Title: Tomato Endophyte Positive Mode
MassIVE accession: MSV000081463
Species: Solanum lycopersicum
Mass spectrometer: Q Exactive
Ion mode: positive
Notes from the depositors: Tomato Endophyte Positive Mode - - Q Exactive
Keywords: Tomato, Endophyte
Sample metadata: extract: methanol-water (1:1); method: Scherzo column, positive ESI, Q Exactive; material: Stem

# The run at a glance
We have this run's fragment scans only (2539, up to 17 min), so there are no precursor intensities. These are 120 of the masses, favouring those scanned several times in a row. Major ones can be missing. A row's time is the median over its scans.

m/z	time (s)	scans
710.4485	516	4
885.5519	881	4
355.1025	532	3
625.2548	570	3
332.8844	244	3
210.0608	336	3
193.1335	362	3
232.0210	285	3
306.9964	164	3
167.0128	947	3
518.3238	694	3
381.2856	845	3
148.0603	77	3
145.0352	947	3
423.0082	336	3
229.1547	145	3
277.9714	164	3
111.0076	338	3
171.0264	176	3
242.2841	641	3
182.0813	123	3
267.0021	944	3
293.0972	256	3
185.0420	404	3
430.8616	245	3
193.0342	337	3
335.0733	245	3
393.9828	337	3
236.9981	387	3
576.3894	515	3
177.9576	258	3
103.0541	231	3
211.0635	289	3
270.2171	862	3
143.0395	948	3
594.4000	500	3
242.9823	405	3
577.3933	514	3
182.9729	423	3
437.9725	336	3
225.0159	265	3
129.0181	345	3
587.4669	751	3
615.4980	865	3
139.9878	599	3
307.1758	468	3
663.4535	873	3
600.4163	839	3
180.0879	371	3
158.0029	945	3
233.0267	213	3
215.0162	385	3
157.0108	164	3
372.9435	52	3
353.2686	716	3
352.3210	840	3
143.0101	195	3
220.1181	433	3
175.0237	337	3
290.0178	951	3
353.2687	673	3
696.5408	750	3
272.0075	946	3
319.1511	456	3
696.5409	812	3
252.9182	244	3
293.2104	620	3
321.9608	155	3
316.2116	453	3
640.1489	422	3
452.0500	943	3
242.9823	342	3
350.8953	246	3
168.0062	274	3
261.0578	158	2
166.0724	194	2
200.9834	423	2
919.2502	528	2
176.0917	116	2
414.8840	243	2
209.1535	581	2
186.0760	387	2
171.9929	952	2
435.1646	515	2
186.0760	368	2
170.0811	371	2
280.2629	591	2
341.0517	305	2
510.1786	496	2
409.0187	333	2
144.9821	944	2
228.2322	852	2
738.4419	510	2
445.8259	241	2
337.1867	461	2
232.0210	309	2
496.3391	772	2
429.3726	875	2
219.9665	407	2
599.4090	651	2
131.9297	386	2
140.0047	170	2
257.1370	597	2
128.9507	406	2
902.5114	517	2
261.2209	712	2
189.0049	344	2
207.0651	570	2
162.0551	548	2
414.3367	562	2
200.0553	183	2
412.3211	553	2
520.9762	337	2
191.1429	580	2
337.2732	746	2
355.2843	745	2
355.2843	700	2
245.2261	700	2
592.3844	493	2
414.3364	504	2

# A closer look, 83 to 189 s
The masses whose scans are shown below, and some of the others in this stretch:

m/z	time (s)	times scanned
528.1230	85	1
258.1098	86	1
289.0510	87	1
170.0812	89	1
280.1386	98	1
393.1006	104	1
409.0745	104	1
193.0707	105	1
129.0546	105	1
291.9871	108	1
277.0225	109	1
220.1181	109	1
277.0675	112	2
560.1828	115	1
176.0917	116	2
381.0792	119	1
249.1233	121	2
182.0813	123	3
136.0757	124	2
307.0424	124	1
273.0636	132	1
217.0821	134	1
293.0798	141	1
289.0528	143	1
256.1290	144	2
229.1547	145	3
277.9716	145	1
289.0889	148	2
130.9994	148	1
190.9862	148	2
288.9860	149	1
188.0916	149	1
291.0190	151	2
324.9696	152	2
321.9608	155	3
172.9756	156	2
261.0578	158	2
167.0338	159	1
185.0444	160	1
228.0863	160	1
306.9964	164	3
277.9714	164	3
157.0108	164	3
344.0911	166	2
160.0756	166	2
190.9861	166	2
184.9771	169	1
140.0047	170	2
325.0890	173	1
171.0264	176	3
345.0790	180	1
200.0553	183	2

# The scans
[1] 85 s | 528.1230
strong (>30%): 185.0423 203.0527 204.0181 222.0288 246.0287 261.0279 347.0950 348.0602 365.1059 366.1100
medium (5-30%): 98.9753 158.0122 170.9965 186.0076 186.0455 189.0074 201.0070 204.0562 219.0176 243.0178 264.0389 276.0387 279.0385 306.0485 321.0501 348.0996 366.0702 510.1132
Level 4: C17H18FN9O10 | [M+H]+.
Fragment ions:
- 186.0076: C6H3FN2O4+•
- 201.0070: C7H4FNO5+•
- 321.0501: C10H6FN8O4+
- 348.0602: C11H7FN9O4+
- 366.0702: C11H9FN9O5+
- 510.1132: C17H17FN9O9+ (H2O lost)

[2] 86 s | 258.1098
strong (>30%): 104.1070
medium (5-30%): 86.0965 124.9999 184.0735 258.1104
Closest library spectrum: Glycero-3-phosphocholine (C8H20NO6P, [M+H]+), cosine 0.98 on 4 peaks; too weak to name it. Candidate ion formulas, none certain: C8H21NO6P+ 0.67; C10H21KNO4+ 0.16; C13H17NNaO3+ 0.09. Assuming C8H21NO6P+: peaks explained: 184.0735 C5H15NO4P+, 124.9999 C2H6O4P+, 104.1070 C5H14NO+, 86.0965 C5H12N+.

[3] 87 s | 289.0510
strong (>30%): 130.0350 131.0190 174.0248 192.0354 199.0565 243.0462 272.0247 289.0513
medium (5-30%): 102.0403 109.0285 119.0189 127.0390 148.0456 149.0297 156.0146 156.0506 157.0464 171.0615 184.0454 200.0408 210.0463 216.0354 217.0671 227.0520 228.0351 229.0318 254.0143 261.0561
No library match. No confident formula. Losses from the precursor: NH3 to 272.0247, CH2O2 to 243.0462.

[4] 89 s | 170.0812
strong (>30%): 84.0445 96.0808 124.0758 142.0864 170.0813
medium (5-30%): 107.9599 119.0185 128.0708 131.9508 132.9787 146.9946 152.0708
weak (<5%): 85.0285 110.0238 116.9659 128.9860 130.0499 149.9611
Composition C8H12NO3+; not identified further.
Fragment ions:
- 84.0445: C4H6NO+ (C4H6O2 lost)
- 85.0285: C4H5O2+ (C4H7NO lost)
- 96.0808: C6H10N+ (C2H2O3 lost)
- 110.0238: C5H4NO2+ (C3H8O lost)
- 124.0758: C7H10NO+ (CH2O2 lost)
- 128.0708: C6H10NO2+ (C2H2O lost)
- 130.0499: C5H8NO3+ (C3H4 lost)
- 142.0864: C7H12NO2+ (CO lost)
- 152.0708: C8H10NO2+ (H2O lost)
- 170.0813: C8H12NO3+ precursor

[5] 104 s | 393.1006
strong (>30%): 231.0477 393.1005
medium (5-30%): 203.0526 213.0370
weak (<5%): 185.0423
Ion C13H22NaO12+, likely [M+Na]+ of C13H22O12; structure open.
Fragment ions:
- 185.0423: C6H10NaO5+
- 203.0526: C6H12NaO6+
- 213.0370: C7H10NaO6+
- 231.0477: C7H12NaO7+
- 393.1005: C13H22NaO12+ precursor

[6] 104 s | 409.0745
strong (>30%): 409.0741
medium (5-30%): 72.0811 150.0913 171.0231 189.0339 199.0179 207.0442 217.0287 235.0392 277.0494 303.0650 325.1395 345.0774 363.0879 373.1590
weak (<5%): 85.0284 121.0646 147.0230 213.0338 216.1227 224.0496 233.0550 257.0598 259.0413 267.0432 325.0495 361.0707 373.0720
Elutes with scan 5, and the two masses fit one molecule, C13H22O12, as [M+Na]+ there and [M+K]+ here. Without that clue: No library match. No confident formula. Low-mass fragments fit 150.0913 C9H12NO+, 121.0646 C8H9O+, 85.0284 C4H5O2+, 72.0811 C4H10N+.

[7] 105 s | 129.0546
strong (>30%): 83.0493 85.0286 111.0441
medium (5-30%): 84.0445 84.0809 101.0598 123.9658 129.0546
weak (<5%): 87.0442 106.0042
Composition C6H9O3+; not identified further. May be an in-source fragment.
Fragment ions:
- 83.0493: C5H7O+ (CH2O2 lost)
- 85.0286: C4H5O2+ (C2H4O lost)
- 87.0442: C4H7O2+ (C2H2O lost)
- 101.0598: C5H9O2+ (CO lost)
- 111.0441: C6H7O2+ (H2O lost)
- 129.0546: C6H9O3+ precursor

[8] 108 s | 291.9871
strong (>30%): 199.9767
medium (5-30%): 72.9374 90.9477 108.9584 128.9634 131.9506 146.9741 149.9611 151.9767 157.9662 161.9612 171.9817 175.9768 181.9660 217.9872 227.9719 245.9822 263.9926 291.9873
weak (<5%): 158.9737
Reads as inorganic or metal-containing ion.

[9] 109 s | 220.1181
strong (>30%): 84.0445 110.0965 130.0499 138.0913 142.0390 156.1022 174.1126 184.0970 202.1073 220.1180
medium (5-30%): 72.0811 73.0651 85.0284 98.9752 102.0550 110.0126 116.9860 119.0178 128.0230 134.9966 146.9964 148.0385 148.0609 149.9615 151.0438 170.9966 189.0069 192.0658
Ion C9H18NO5+, likely [M+H]+ of C9H17NO5; structure open. Class: Carboxylic acids and derivatives.
Fragment ions:
- 72.0811: C4H10N+
- 73.0651: C4H9O+
- 84.0445: C4H6NO+
- 85.0284: C4H5O2+
- 102.0550: C4H8NO2+
- 110.0965: C7H12N+
- 130.0499: C5H8NO3+ (C4H10O2 lost)
- 138.0913: C8H12NO+
- 148.0609: C5H10NO4+ (C4H8O lost)
- 156.1022: C8H14NO2+ (CH2O2 + H2O lost)
- 174.1126: C8H16NO3+ (CH2O2 lost)
- 184.0970: C9H14NO3+ (2 H2O lost)
- 202.1073: C9H16NO4+ (H2O lost)
- 220.1180: C9H18NO5+ precursor
Chance of each structure for C9H17NO5 [M+H]+:
- 2-(2-hydroxybutylamino)pentanedioic acid, CCC(O)CNC(CCC(=O)O)C(=O)O 0.16
- CC(O)C(C)NC(CCC(=O)O)C(=O)O (in silico) 0.07
- something else 0.77

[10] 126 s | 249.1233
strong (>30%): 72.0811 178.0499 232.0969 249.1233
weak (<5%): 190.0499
Ion C13H17N2O3+, likely [M+H]+ of C13H16N2O3; structure open.
Fragment ions:
- 72.0811: C4H10N+
- 178.0499: C9H8NO3+ (C4H9N lost)
- 190.0499: C10H8NO3+ (C3H9N lost)
- 232.0969: C13H14NO3+ (NH3 lost)
- 249.1233: C13H17N2O3+ precursor

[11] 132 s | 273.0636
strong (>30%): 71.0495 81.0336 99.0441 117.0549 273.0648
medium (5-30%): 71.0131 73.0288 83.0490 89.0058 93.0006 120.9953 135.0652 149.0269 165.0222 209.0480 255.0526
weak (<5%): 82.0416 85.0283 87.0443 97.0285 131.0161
Ion C8H17O8S+, likely [M+H]+ of C8H16O8S; structure open. Class: Organooxygen compounds.
Fragment ions:
- 71.0131: C3H3O2+
- 71.0495: C4H7O+
- 73.0288: C3H5O2+
- 81.0336: C5H5O+
- 83.0490: C5H7O+
- 85.0283: C4H5O2+
- 87.0443: C4H7O2+
- 89.0058: C3H5OS+
- 93.0006: C2H5O2S+
- 97.0285: C5H5O2+
- 99.0441: C5H7O2+
- 117.0549: C5H9O3+
- 120.9953: C3H5O3S+
- 131.0161: C5H7O2S+
- 135.0652: C5H11O4+
- 149.0269: C5H9O3S+
- 165.0222: C5H9O4S+
- 209.0480: C7H13O5S+ (CH2O2 + H2O lost)
- 255.0526: C8H15O7S+ (H2O lost)
- 273.0648: C8H17O8S+ precursor
Chance of each structure for C8H16O8S [M+H]+:
- O=C(O)C(O)CS(=O)CC(O)C(O)C(O)CO (in silico) 0.17
- something else 0.83

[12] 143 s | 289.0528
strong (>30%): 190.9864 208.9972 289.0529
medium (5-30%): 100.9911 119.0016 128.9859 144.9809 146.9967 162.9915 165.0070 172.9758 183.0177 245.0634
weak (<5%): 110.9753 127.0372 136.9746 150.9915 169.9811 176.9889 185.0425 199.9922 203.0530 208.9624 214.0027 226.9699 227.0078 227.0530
Probably not a sample metabolite as such: calcium adduct ion, CaC9H17N2O4S+.

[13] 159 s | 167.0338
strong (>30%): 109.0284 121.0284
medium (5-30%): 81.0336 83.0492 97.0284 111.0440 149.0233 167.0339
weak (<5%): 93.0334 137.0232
Composition C8H7O4+; not identified further.
Fragment ions:
- 81.0336: C5H5O+ (C3H2O3 lost)
- 83.0492: C5H7O+ (C3O3 lost)
- 93.0334: C6H5O+ (C2H2O3 lost)
- 97.0284: C5H5O2+ (C3H2O2 lost)
- 109.0284: C6H5O2+ (C2H2O2 lost)
- 111.0440: C6H7O2+ (C2O2 lost)
- 121.0284: C7H5O2+ (CH2O2 lost)
- 137.0232: C7H5O3+ (CH2O lost)
- 149.0233: C8H5O3+ (H2O lost)
- 167.0339: C8H7O4+ precursor

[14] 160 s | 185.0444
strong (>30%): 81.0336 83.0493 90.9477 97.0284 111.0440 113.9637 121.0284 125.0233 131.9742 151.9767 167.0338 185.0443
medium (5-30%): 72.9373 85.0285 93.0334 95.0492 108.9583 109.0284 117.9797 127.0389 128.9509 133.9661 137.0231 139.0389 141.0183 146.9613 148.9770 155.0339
Composition C8H9O5+; not identified further.
Fragment ions:
- 81.0336: C5H5O+
- 83.0493: C5H7O+
- 85.0285: C4H5O2+
- 93.0334: C6H5O+ (C2H4O4 lost)
- 95.0492: C6H7O+ (C2H2O4 lost)
- 97.0284: C5H5O2+ (C3H4O3 lost)
- 109.0284: C6H5O2+ (C2H4O3 lost)
- 111.0440: C6H7O2+ (C2H2O3 lost)
- 121.0284: C7H5O2+ (CH2O2 + H2O lost)
- 125.0233: C6H5O3+ (C2H4O2 lost)
- 127.0389: C6H7O3+ (C2H2O2 lost)
- 137.0231: C7H5O3+ (CH4O2 lost)
- 139.0389: C7H7O3+ (CH2O2 lost)
- 141.0183: C6H5O4+ (C2H4O lost)
- 155.0339: C7H7O4+ (CH2O lost)
- 167.0338: C8H7O4+ (H2O lost)
- 185.0443: C8H9O5+ precursor

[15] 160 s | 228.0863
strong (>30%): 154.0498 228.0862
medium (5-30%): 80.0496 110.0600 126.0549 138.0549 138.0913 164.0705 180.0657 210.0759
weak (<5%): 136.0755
Composition C10H14NO5+; not identified further.
Fragment ions:
- 80.0496: C5H6N+
- 110.0600: C6H8NO+
- 126.0549: C6H8NO2+
- 136.0755: C8H10NO+ (C2H4O4 lost)
- 138.0549: C7H8NO2+ (C3H6O3 lost)
- 138.0913: C8H12NO+ (C2H2O4 lost)
- 154.0498: C7H8NO3+ (C3H6O2 lost)
- 164.0705: C9H10NO2+ (CH2O2 + H2O lost)
- 180.0657: C9H10NO3+ (CH4O2 lost)
- 210.0759: C10H12NO4+ (H2O lost)
- 228.0862: C10H14NO5+ precursor

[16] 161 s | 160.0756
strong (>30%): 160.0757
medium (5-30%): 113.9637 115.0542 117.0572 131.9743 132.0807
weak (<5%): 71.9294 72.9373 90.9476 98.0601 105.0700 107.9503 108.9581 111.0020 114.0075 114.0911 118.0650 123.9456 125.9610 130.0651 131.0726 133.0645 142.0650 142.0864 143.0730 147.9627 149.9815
Composition C10H10NO+; not identified further.
Fragment ions:
- 105.0700: C8H9+ (C2HNO lost)
- 115.0542: C9H7+ (CH3NO lost)
- 117.0572: C8H7N+•
- 118.0650: C8H8N+ (C2H2O lost)
- 130.0651: C9H8N+ (CH2O lost)
- 132.0807: C9H10N+ (CO lost)
- 133.0645: C9H9O+ (HCN lost)
- 142.0650: C10H8N+ (H2O lost)
- 143.0730: C10H9N+•
- 160.0757: C10H10NO+ precursor

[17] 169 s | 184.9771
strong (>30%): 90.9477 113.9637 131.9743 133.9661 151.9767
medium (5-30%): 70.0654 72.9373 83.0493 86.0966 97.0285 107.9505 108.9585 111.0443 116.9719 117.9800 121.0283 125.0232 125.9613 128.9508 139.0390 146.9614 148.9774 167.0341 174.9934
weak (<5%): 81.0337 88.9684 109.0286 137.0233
Reads as inorganic or metal-containing ion.

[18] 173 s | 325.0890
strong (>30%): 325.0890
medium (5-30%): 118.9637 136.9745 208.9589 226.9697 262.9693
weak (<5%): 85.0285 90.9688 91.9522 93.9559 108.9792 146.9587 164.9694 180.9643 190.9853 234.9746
Probably not a sample metabolite as such: calcium adduct ion, CaC7H22N2O8Na+.

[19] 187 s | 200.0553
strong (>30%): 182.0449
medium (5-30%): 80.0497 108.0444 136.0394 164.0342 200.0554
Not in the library, but it fragments like 2,3,4-Trihydroxybenzoic acid (O=C(O)c1ccc(O)c(O)c1O) offset by +29.0265 = +CH3N. Formula C8H9NO5, [M+H]+. The link is tentative.
Fragment ions:
- 80.0497: C5H6N+
- 108.0444: C6H6NO+ (C2H4O4 lost)
- 136.0394: C7H6NO2+ (CH2O2 + H2O lost)
- 164.0342: C8H6NO3+ (2 H2O lost)
- 182.0449: C8H8NO4+ (H2O lost)
- 200.0554: C8H10NO5+ precursor

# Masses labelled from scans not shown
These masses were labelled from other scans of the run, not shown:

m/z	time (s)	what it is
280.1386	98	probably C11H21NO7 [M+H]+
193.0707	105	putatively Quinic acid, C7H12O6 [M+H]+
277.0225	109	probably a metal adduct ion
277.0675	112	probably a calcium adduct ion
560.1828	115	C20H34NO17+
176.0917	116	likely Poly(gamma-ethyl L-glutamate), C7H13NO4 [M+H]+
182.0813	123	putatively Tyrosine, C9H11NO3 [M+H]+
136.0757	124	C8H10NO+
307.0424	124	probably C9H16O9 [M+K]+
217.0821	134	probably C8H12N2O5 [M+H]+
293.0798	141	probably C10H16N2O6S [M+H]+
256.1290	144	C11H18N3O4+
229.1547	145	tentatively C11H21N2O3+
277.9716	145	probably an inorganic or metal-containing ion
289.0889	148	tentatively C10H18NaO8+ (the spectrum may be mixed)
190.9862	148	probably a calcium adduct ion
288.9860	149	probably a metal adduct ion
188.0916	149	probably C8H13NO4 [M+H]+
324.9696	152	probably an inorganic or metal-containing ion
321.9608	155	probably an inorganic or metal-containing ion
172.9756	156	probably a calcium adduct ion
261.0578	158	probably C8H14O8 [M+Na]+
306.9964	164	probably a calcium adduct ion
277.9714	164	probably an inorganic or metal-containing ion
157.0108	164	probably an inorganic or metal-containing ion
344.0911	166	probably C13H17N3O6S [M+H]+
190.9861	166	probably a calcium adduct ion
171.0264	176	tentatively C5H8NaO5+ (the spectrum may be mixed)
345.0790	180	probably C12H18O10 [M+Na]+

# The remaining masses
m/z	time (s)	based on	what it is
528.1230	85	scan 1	probably C17H18FN9O10 [M+H]+
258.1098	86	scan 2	unlabelled
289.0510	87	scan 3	unlabelled
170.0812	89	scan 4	C8H12NO3+
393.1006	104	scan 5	probably C13H22O12 [M+Na]+
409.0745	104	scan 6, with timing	probably [M+K]+ of the molecule that gives 393.1006 (C13H22O12)
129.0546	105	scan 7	C6H9O3+
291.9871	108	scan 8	probably an inorganic or metal-containing ion
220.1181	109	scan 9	probably C9H17NO5 [M+H]+
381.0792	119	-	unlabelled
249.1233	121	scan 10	probably C13H16N2O3 [M+H]+
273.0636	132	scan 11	probably C8H16O8S [M+H]+
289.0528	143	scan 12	probably a calcium adduct ion
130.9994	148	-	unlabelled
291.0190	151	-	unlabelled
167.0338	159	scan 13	C8H7O4+
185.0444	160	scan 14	C8H9O5+
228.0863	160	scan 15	C10H14NO5+
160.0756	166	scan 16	C10H10NO+
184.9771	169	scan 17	probably an inorganic or metal-containing ion
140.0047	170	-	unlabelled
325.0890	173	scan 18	probably a calcium adduct ion
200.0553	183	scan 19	probably C8H9NO5 [M+H]+

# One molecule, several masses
- At 104 s, 2 masses probably come from one molecule, C13H22O12: 393.1006 [M+Na]+ and 409.0745 [M+K]+.